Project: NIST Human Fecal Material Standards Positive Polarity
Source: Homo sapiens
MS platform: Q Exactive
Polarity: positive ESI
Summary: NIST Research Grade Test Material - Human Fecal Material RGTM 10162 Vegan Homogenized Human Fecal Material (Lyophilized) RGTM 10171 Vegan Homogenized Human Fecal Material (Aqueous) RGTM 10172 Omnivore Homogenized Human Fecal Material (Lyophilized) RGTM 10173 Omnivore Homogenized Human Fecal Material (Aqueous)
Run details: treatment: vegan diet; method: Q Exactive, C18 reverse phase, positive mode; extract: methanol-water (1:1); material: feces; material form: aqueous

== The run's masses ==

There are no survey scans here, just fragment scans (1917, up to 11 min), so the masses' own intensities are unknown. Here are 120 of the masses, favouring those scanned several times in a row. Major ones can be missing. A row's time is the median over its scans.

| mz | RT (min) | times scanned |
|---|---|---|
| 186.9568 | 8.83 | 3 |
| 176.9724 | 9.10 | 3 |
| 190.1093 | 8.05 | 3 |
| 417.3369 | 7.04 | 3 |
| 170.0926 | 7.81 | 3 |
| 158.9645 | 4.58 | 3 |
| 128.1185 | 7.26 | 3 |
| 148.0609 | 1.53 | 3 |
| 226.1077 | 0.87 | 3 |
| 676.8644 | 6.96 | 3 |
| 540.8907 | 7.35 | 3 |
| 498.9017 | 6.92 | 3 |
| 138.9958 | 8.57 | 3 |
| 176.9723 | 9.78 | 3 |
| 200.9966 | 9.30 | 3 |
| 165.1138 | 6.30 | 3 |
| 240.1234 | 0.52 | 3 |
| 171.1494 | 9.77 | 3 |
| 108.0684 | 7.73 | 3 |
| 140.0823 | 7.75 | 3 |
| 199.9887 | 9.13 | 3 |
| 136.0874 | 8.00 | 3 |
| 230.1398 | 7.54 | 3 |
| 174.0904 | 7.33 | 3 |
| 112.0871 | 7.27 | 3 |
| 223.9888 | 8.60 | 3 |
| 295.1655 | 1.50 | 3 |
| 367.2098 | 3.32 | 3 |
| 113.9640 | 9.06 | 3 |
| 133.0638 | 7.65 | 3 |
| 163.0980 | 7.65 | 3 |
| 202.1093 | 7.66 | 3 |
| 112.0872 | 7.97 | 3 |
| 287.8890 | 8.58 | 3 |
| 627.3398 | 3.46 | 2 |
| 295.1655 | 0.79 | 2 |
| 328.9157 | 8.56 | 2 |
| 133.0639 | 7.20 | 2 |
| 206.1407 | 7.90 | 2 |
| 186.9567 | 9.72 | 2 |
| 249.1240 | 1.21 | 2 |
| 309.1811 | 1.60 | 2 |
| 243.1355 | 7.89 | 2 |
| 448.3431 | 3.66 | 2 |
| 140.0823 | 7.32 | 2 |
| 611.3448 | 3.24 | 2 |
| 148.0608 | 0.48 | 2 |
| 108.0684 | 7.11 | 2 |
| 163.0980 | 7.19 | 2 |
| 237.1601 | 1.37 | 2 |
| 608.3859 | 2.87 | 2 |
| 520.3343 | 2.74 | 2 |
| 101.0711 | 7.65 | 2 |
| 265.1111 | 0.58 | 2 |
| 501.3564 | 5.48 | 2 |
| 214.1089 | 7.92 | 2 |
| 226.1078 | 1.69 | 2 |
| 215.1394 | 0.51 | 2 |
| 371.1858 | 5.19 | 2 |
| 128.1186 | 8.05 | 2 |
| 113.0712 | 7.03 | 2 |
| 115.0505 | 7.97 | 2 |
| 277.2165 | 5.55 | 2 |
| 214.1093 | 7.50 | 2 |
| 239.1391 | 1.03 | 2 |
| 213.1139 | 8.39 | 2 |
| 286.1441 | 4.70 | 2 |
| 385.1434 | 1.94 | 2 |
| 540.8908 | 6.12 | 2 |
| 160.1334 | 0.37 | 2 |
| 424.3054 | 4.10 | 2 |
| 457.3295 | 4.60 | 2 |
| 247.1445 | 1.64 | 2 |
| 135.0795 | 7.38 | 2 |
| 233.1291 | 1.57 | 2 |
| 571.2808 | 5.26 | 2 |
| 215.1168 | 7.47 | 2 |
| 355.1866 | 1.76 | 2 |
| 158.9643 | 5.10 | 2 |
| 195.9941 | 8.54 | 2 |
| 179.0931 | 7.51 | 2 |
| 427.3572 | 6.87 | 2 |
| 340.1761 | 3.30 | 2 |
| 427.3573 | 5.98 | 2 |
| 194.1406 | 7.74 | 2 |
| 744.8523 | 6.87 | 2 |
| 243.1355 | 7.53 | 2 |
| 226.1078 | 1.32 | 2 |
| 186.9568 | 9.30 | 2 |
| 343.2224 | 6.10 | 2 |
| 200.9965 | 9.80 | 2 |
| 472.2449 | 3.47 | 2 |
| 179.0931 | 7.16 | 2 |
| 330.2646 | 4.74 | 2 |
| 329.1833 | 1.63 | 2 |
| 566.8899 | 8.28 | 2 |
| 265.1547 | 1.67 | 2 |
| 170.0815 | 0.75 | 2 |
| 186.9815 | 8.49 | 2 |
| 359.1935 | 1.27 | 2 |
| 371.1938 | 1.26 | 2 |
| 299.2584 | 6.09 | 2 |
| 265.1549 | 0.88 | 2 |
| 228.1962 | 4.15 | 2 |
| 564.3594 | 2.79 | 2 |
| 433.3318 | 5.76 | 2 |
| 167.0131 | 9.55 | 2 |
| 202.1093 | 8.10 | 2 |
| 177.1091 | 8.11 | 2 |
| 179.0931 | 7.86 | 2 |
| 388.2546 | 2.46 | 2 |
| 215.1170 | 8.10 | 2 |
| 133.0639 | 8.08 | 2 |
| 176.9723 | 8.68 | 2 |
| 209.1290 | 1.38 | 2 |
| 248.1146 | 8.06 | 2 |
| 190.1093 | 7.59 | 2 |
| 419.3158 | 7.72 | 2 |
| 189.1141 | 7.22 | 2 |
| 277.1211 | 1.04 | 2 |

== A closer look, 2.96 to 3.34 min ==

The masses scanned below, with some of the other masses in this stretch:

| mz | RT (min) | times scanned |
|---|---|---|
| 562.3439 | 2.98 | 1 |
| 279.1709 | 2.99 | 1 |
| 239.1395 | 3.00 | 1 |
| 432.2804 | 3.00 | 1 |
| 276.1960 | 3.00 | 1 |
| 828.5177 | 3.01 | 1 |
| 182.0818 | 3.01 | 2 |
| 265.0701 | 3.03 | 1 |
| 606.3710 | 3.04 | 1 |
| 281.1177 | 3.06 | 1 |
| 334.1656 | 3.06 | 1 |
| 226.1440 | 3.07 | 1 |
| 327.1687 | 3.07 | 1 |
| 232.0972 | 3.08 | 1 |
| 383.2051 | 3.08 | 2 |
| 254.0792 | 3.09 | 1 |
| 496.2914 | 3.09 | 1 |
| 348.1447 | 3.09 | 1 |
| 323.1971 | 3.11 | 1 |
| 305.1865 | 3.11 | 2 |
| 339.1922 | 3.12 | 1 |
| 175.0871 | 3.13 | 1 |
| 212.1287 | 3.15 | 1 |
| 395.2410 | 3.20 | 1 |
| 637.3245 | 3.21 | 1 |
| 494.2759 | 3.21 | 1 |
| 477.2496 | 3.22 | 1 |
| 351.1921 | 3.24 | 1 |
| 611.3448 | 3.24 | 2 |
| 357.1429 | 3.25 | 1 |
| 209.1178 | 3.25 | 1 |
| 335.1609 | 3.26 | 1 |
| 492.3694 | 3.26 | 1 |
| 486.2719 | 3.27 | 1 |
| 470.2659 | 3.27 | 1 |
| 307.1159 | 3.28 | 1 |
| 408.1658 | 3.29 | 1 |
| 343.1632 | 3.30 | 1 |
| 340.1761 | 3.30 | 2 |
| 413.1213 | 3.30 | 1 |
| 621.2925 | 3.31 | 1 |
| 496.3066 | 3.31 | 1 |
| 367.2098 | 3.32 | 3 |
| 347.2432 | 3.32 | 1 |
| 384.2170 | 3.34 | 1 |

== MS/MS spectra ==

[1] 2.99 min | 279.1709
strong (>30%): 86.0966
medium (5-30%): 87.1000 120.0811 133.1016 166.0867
Likely formula C15H22N2O3 ([M+H]+, ion C15H23N2O3+). Class: Carboxylic acids and derivatives.
Peak assignments:
m/z 166.0867 C9H12NO2+
m/z 133.1016 C10H13+
m/z 120.0811 C8H10N+
m/z 86.0966 C5H12N+
Candidates for C15H22N2O3 [M+H]+, with the chance of each:
H-Leu-Phe-OH, CC(C)CC(N)C(=O)NC(Cc1ccccc1)C(=O)O: 18%
H-Ile-Phe, CCC(C)C(N)C(=O)NC(Cc1ccccc1)C(=O)O: 13%
none of these: 69%

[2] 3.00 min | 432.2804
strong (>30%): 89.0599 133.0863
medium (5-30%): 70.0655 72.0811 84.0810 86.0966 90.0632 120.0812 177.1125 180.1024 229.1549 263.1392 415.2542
Ion formula C18H42NO10+; adduct and structure open. Class: Organooxygen compounds.
Peak assignments:
m/z 415.2542 C18H39O10+ (NH3 lost)
m/z 180.1024 C10H14NO2+
m/z 177.1125 C8H17O4+
m/z 133.0863 C6H13O3+
m/z 89.0599 C4H9O2+

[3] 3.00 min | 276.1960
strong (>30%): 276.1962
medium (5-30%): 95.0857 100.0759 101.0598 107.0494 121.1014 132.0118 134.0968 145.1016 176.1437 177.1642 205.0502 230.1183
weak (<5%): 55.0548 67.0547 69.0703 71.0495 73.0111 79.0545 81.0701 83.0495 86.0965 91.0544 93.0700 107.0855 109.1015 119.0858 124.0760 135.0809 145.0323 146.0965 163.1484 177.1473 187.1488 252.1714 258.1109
Best ion formula, uncertain: C17H26NO2+.
Peak assignments:
m/z 276.1962 precursor
m/z 187.1488 C14H19+ (C3H7NO2 lost)
m/z 177.1642 C13H21+ (C4H5NO2 lost)
m/z 176.1437 C12H18N+
m/z 163.1484 C12H19+
m/z 146.0965 C10H12N+
m/z 145.1016 C11H13+
m/z 135.0809 C9H11O+
m/z 134.0968 C9H12N+
m/z 124.0760 C7H10NO+
m/z 121.1014 C9H13+
m/z 119.0858 C9H11+
m/z 109.1015 C8H13+
m/z 107.0855 C8H11+
m/z 107.0494 C7H7O+
m/z 101.0598 C5H9O2+
m/z 100.0759 C5H10NO+
m/z 95.0857 C7H11+
m/z 93.0700 C7H9+
m/z 91.0544 C7H7+
m/z 86.0965 C5H12N+
m/z 83.0495 C5H7O+
m/z 81.0701 C6H9+
m/z 79.0545 C6H7+
m/z 71.0495 C4H7O+
m/z 69.0703 C5H9+
m/z 67.0547 C5H7+
m/z 55.0548 C4H7+

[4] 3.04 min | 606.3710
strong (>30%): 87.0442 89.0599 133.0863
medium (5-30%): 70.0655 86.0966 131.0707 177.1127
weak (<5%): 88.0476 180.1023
Likely formula C26H52O14 ([M+NH4]+, ion C26H56NO14+). Class: Carboxylic acids and derivatives.
Peak assignments:
m/z 180.1023 C10H14NO2+
m/z 177.1127 C8H17O4+
m/z 133.0863 C6H13O3+
m/z 131.0707 C6H11O3+
m/z 89.0599 C4H9O2+
m/z 87.0442 C4H7O2+
Candidates for C26H52O14 [M+NH4]+, with the chance of each:
CC(=O)OCCOCCOCCOCCOCCOCCOCCOCCOCCOCCOCCOCCO (in silico): 23%
none of these: 77%

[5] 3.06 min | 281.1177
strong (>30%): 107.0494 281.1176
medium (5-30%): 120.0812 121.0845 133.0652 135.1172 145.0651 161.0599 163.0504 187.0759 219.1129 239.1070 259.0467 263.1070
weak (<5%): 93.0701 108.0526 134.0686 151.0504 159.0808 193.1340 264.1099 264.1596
Level 4: C18H17O3+.
Peak assignments:
m/z 281.1176 precursor
m/z 263.1070 C18H15O2+ (H2O lost)
m/z 239.1070 C16H15O2+ (C2H2O lost)
m/z 187.0759 C12H11O2+ (C6H6O lost)
m/z 161.0599 C10H9O2+
m/z 159.0808 C11H11O+
m/z 145.0651 C10H9O+
m/z 133.0652 C9H9O+
m/z 107.0494 C7H7O+
m/z 93.0701 C7H9+

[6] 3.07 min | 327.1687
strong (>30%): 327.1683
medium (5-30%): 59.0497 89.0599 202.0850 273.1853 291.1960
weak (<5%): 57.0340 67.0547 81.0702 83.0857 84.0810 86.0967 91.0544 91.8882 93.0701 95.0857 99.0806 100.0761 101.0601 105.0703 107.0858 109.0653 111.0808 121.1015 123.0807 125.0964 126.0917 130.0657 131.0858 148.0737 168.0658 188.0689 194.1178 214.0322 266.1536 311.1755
Ion formula C17H24N2NaO3+; adduct and structure open. This ion alone may not settle the call.
Peak assignments:
m/z 327.1683 precursor
m/z 202.0850 C10H13NNaO2+
m/z 194.1178 C11H16NO2+
m/z 188.0689 C9H11NNaO2+
m/z 168.0658 C8H10NO3+
m/z 148.0737 C7H11NNaO+
m/z 131.0858 C10H11+
m/z 130.0657 C9H8N+
m/z 126.0917 C7H12NO+
m/z 125.0964 C8H13O+
m/z 123.0807 C8H11O+
m/z 121.1015 C9H13+
m/z 111.0808 C7H11O+
m/z 109.0653 C7H9O+
m/z 107.0858 C8H11+
m/z 105.0703 C8H9+
m/z 101.0601 C5H9O2+
m/z 100.0761 C5H10NO+
m/z 99.0806 C6H11O+
m/z 95.0857 C7H11+
m/z 93.0701 C7H9+
m/z 91.0544 C7H7+
m/z 86.0967 C5H12N+
m/z 84.0810 C5H10N+
m/z 83.0857 C6H11+
m/z 81.0702 C6H9+
m/z 67.0547 C5H7+
m/z 59.0497 C3H7O+
m/z 57.0340 C3H5O+

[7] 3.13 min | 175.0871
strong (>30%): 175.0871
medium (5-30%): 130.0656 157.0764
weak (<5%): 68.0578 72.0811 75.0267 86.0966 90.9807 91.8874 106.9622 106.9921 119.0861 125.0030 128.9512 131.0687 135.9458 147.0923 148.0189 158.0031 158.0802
Likely formula C10H10N2O ([M+H]+, ion C10H11N2O+).
Peak assignments:
m/z 175.0871 precursor
m/z 157.0764 C10H9N2+ (H2O lost)
m/z 147.0923 C9H11N2+ (CO lost)
m/z 130.0656 C9H8N+ (CH3NO lost)
m/z 119.0861 C9H11+ (CN2O lost)
Candidates for C10H10N2O [M+H]+, with the chance of each:
indole-3-acetamide, NC(=O)Cc1c[nH]c2ccccc12: 9%
(NE)-N-[2-(1H-indol-3-yl)ethylidene]hydroxylamine, ON=CCc1c[nH]c2ccccc12: 6%
Cc1cc(=O)[nH]c2cc(N)ccc12: 3%
none of these: 82%

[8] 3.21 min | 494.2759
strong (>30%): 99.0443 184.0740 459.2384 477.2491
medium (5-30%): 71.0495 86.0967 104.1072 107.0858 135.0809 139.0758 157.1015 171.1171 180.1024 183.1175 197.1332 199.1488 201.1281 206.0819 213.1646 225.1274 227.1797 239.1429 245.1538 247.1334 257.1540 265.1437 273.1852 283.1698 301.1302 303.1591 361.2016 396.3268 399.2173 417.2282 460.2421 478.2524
Level 4: C26H40NO8+.
Peak assignments:
m/z 477.2491 C26H37O8+ (NH3 lost)
m/z 459.2384 C26H35O7+ (H2O + NH3 lost)
m/z 417.2282 C24H33O6+ (C2H7NO2 lost)
m/z 399.2173 C24H31O5+
m/z 361.2016 C21H29O5+
m/z 303.1591 C18H23O4+
m/z 283.1698 C19H23O2+
m/z 273.1852 C18H25O2+
m/z 265.1437 C15H21O4+
m/z 257.1540 C17H21O2+
m/z 247.1334 C15H19O3+
m/z 245.1538 C16H21O2+
m/z 239.1429 C17H19O+
m/z 227.1797 C17H23+
m/z 225.1274 C16H17O+
m/z 213.1646 C16H21+
m/z 206.0819 C11H12NO3+
m/z 201.1281 C14H17O+
m/z 199.1488 C15H19+
m/z 197.1332 C15H17+
m/z 183.1175 C14H15+
m/z 180.1024 C10H14NO2+
m/z 171.1171 C13H15+
m/z 157.1015 C12H13+
m/z 139.0758 C8H11O2+
m/z 135.0809 C9H11O+
m/z 107.0858 C8H11+
m/z 99.0443 C5H7O2+
m/z 71.0495 C4H7O+

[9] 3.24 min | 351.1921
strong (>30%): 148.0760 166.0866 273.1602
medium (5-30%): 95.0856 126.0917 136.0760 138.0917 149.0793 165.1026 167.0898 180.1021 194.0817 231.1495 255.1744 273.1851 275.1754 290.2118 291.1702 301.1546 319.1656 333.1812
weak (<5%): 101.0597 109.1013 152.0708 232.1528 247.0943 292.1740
Best ion formula, uncertain: C18H27N2O5+.
Peak assignments:
m/z 333.1812 C18H25N2O4+ (H2O lost)
m/z 319.1656 C17H23N2O4+ (CH4O lost)
m/z 301.1546 C17H21N2O3+
m/z 291.1702 C16H23N2O3+ (C2H4O2 lost)
m/z 275.1754 C16H23N2O2+ (C2H4O3 lost)
m/z 273.1602 C16H21N2O2+ (C2H6O3 lost)
m/z 231.1495 C14H19N2O+
m/z 194.0817 C10H12NO3+
m/z 180.1021 C10H14NO2+
m/z 166.0866 C9H12NO2+
m/z 165.1026 C9H13N2O+
m/z 152.0708 C8H10NO2+
m/z 148.0760 C9H10NO+
m/z 138.0917 C8H12NO+
m/z 136.0760 C8H10NO+
m/z 126.0917 C7H12NO+
m/z 109.1013 C8H13+
m/z 101.0597 C5H9O2+
m/z 95.0856 C7H11+

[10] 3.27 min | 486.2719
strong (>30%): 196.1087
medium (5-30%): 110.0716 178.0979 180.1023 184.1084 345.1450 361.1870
Fragments with one fitting formula: 110.0716 C5H8N3+. Ranked ion formulas (unconfirmed): C25H36N5O5+ 0.30.

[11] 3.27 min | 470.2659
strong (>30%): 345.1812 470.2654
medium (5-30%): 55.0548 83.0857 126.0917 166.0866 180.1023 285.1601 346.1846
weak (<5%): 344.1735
Best ion formula, uncertain: C26H36N3O5+. Possibly formed in the source.
Peak assignments:
m/z 470.2654 precursor
m/z 345.1812 C19H25N2O4+
m/z 285.1601 C17H21N2O2+
m/z 180.1023 C10H14NO2+
m/z 166.0866 C9H12NO2+
m/z 126.0917 C7H12NO+
m/z 83.0857 C6H11+
m/z 55.0548 C4H7+

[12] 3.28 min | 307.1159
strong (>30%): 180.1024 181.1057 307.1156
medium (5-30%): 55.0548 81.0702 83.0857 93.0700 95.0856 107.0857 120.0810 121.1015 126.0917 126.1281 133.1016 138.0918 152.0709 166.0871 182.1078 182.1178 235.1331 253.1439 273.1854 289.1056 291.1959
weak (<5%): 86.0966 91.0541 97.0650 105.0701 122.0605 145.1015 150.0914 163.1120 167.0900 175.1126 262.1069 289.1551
Ion formula C14H20NaO6+; adduct and structure open. This ion alone may not settle the call.

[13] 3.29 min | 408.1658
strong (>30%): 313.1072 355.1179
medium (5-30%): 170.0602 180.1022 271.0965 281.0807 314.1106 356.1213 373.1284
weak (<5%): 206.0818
Tentatively COc1cc(CCC(=O)O)cc(-c2cc(CCC(=O)O)cc(OC)c2O)c1O (C20H22O8, [M+NH4]+). Class: Phenylpropanoic acids.
Peak assignments:
m/z 373.1284 C20H21O7+ (H2O + NH3 lost)
m/z 355.1179 C20H19O6+ (2 H2O + NH3 lost)
m/z 313.1072 C18H17O5+
m/z 281.0807 C17H13O4+
m/z 271.0965 C16H15O4+
m/z 206.0818 C11H12NO3+
m/z 180.1022 C10H14NO2+
m/z 170.0602 C11H8NO+
Candidates for C20H22O8 [M+NH4]+, with the chance of each:
COc1cc(CCC(=O)O)cc(-c2cc(CCC(=O)O)cc(OC)c2O)c1O: 64%
none of these: 36%

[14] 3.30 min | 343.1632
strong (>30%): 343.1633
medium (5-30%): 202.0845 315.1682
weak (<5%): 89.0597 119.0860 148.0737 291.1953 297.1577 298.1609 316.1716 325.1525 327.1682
Likely formula C17H24N2O4 ([M+Na]+, ion C17H24N2NaO4+).
Peak assignments:
m/z 343.1633 precursor
m/z 325.1525 C17H22N2NaO3+ (H2O lost)
m/z 315.1682 C16H24N2NaO3+ (CO lost)
m/z 297.1577 C16H22N2NaO2+ (CH2O2 lost)
m/z 202.0845 C10H13NNaO2+
m/z 148.0737 C7H11NNaO+
m/z 119.0860 C9H11+

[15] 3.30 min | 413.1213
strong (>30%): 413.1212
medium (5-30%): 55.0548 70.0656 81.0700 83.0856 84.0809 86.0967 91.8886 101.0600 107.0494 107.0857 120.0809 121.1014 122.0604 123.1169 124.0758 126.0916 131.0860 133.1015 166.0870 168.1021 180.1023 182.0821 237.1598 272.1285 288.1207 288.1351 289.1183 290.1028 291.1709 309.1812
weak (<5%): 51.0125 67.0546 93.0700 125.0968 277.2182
Comes out with scan 13, and together they fit one molecule, C20H22O8, as [M+NH4]+ there and [M+Na]+ here. From this scan alone: Fragments with one fitting formula: 166.0870 C9H12NO2+, 133.1015 C10H13+, 131.0860 C10H11+, 126.0916 C7H12NO+, 125.0968 C8H13O+, 124.0758 C7H10NO+, 123.1169 C9H15+, 122.0604 C7H8NO+, 121.1014 C9H13+, 120.0809 C8H10N+, 107.0857 C8H11+, 107.0494 C7H7O+, 101.0600 C5H9O2+, 93.0700 C7H9+, 86.0967 C5H12N+, 84.0809 C5H10N+, 83.0856 C6H11+, 81.0700 C6H9+, 70.0656 C4H8N+, 67.0546 C5H7+, 55.0548 C4H7+.

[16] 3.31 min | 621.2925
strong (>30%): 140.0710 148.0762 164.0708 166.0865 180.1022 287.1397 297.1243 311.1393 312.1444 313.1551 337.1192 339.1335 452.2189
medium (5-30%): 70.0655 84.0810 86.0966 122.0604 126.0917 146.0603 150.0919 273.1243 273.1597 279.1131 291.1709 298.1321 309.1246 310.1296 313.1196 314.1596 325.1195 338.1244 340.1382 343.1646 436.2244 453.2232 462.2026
Likely formula C33H40N4O8 ([M+H]+, ion C33H41N4O8+). Class: Tetrapyrroles and derivatives.
Peak assignments:
m/z 462.2026 C26H28N3O5+
m/z 452.2189 C25H30N3O5+
m/z 436.2244 C25H30N3O4+
m/z 343.1646 C16H25NO7+•
m/z 337.1192 C19H17N2O4+
m/z 325.1195 C18H17N2O4+
m/z 313.1551 C18H21N2O3+
m/z 313.1196 C17H17N2O4+
m/z 311.1393 C18H19N2O3+
m/z 310.1296 C15H20NO6+
m/z 309.1246 C18H17N2O3+
m/z 297.1243 C17H17N2O3+
m/z 291.1709 C16H23N2O3+
m/z 287.1397 C16H19N2O3+
m/z 279.1131 C17H15N2O2+
m/z 273.1597 C16H21N2O2+
m/z 273.1243 C15H17N2O3+
m/z 180.1022 C10H14NO2+
m/z 166.0865 C9H12NO2+
m/z 164.0708 C9H10NO2+
m/z 150.0919 C9H12NO+
m/z 148.0762 C9H10NO+
m/z 146.0603 C9H8NO+
m/z 140.0710 C7H10NO2+
m/z 126.0917 C7H12NO+
m/z 122.0604 C7H8NO+
m/z 86.0966 C5H12N+
m/z 84.0810 C5H10N+
m/z 70.0655 C4H8N+

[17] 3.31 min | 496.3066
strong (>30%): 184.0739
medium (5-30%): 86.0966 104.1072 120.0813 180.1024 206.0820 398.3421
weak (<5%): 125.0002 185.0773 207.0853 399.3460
Fragments with one fitting formula: 120.0813 C8H10N+, 104.1072 C5H14NO+, 86.0966 C5H12N+.

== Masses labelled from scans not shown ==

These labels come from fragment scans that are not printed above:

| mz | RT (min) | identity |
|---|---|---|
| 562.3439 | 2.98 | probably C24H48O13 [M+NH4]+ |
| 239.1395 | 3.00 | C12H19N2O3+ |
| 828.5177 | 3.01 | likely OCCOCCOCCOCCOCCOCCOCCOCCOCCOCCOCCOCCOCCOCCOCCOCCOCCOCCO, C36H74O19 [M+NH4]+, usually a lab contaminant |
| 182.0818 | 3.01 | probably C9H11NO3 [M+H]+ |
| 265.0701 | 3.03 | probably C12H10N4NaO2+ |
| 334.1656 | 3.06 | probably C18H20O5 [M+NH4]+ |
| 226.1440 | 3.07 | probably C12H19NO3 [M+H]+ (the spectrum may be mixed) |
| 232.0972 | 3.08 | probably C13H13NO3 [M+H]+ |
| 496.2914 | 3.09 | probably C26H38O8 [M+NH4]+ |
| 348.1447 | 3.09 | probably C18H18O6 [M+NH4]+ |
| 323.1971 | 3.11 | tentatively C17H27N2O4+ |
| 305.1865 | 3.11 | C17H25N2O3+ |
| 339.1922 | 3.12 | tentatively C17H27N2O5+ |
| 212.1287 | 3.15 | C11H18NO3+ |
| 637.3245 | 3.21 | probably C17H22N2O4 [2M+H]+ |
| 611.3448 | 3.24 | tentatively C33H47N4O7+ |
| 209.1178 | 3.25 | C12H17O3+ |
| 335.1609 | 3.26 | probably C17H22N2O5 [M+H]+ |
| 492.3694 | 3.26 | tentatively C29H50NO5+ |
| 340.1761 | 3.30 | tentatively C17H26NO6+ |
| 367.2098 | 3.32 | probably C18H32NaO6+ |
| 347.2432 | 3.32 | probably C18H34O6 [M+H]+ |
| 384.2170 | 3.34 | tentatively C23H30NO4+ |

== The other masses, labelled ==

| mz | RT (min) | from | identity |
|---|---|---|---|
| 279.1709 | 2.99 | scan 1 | probably C15H22N2O3 [M+H]+ |
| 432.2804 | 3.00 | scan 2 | C18H42NO10+ |
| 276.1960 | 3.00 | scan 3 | tentatively C17H26NO2+ |
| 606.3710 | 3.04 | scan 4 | probably C26H52O14 [M+NH4]+ |
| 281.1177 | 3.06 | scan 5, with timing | probably [M+H-2H2O]+ of the molecule that gives 334.1656 (C18H20O5) |
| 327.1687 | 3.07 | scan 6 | probably C17H24N2NaO3+ |
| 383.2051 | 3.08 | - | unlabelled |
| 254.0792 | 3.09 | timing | probably [M+Na]+ of the molecule that gives 232.0972 (C13H13NO3) |
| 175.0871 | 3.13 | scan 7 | probably C10H10N2O [M+H]+ |
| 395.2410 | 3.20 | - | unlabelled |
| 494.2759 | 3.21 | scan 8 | C26H40NO8+ |
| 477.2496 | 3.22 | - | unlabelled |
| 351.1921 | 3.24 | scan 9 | tentatively C18H27N2O5+ |
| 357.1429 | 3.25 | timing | probably [M+Na]+ of the molecule that gives 335.1609 (C17H22N2O5) |
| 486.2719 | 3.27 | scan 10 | unlabelled |
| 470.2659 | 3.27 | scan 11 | tentatively C26H36N3O5+ |
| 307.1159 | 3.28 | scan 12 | probably C14H20NaO6+ |
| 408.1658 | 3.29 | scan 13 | tentatively COc1cc(CCC(=O)O)cc(-c2cc(CCC(=O)O)cc(OC)c2O)c1O, C20H22O8 [M+NH4]+ |
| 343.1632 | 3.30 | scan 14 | probably C17H24N2O4 [M+Na]+ |
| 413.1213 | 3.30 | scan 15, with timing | probably [M+Na]+ of the molecule that gives 408.1658 (C20H22O8) |
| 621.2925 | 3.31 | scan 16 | probably C33H40N4O8 [M+H]+ |
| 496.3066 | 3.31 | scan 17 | unlabelled |

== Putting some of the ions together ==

- At 3.06 min, 2 masses probably come from one molecule, C18H20O5: 334.1656 [M+NH4]+ and 281.1177 [M+H-2H2O]+.
- At 3.08 min, 2 masses probably come from one molecule, C13H13NO3: 232.0972 [M+H]+ and 254.0792 [M+Na]+.
- At 3.26 min, 2 masses probably come from one molecule, C17H22N2O5: 335.1609 [M+H]+ and 357.1429 [M+Na]+.
- At 3.29 min, 2 masses probably come from one molecule, tentatively COc1cc(CCC(=O)O)cc(-c2cc(CCC(=O)O)cc(OC)c2O)c1O (C20H22O8): 408.1658 [M+NH4]+ and 413.1213 [M+Na]+.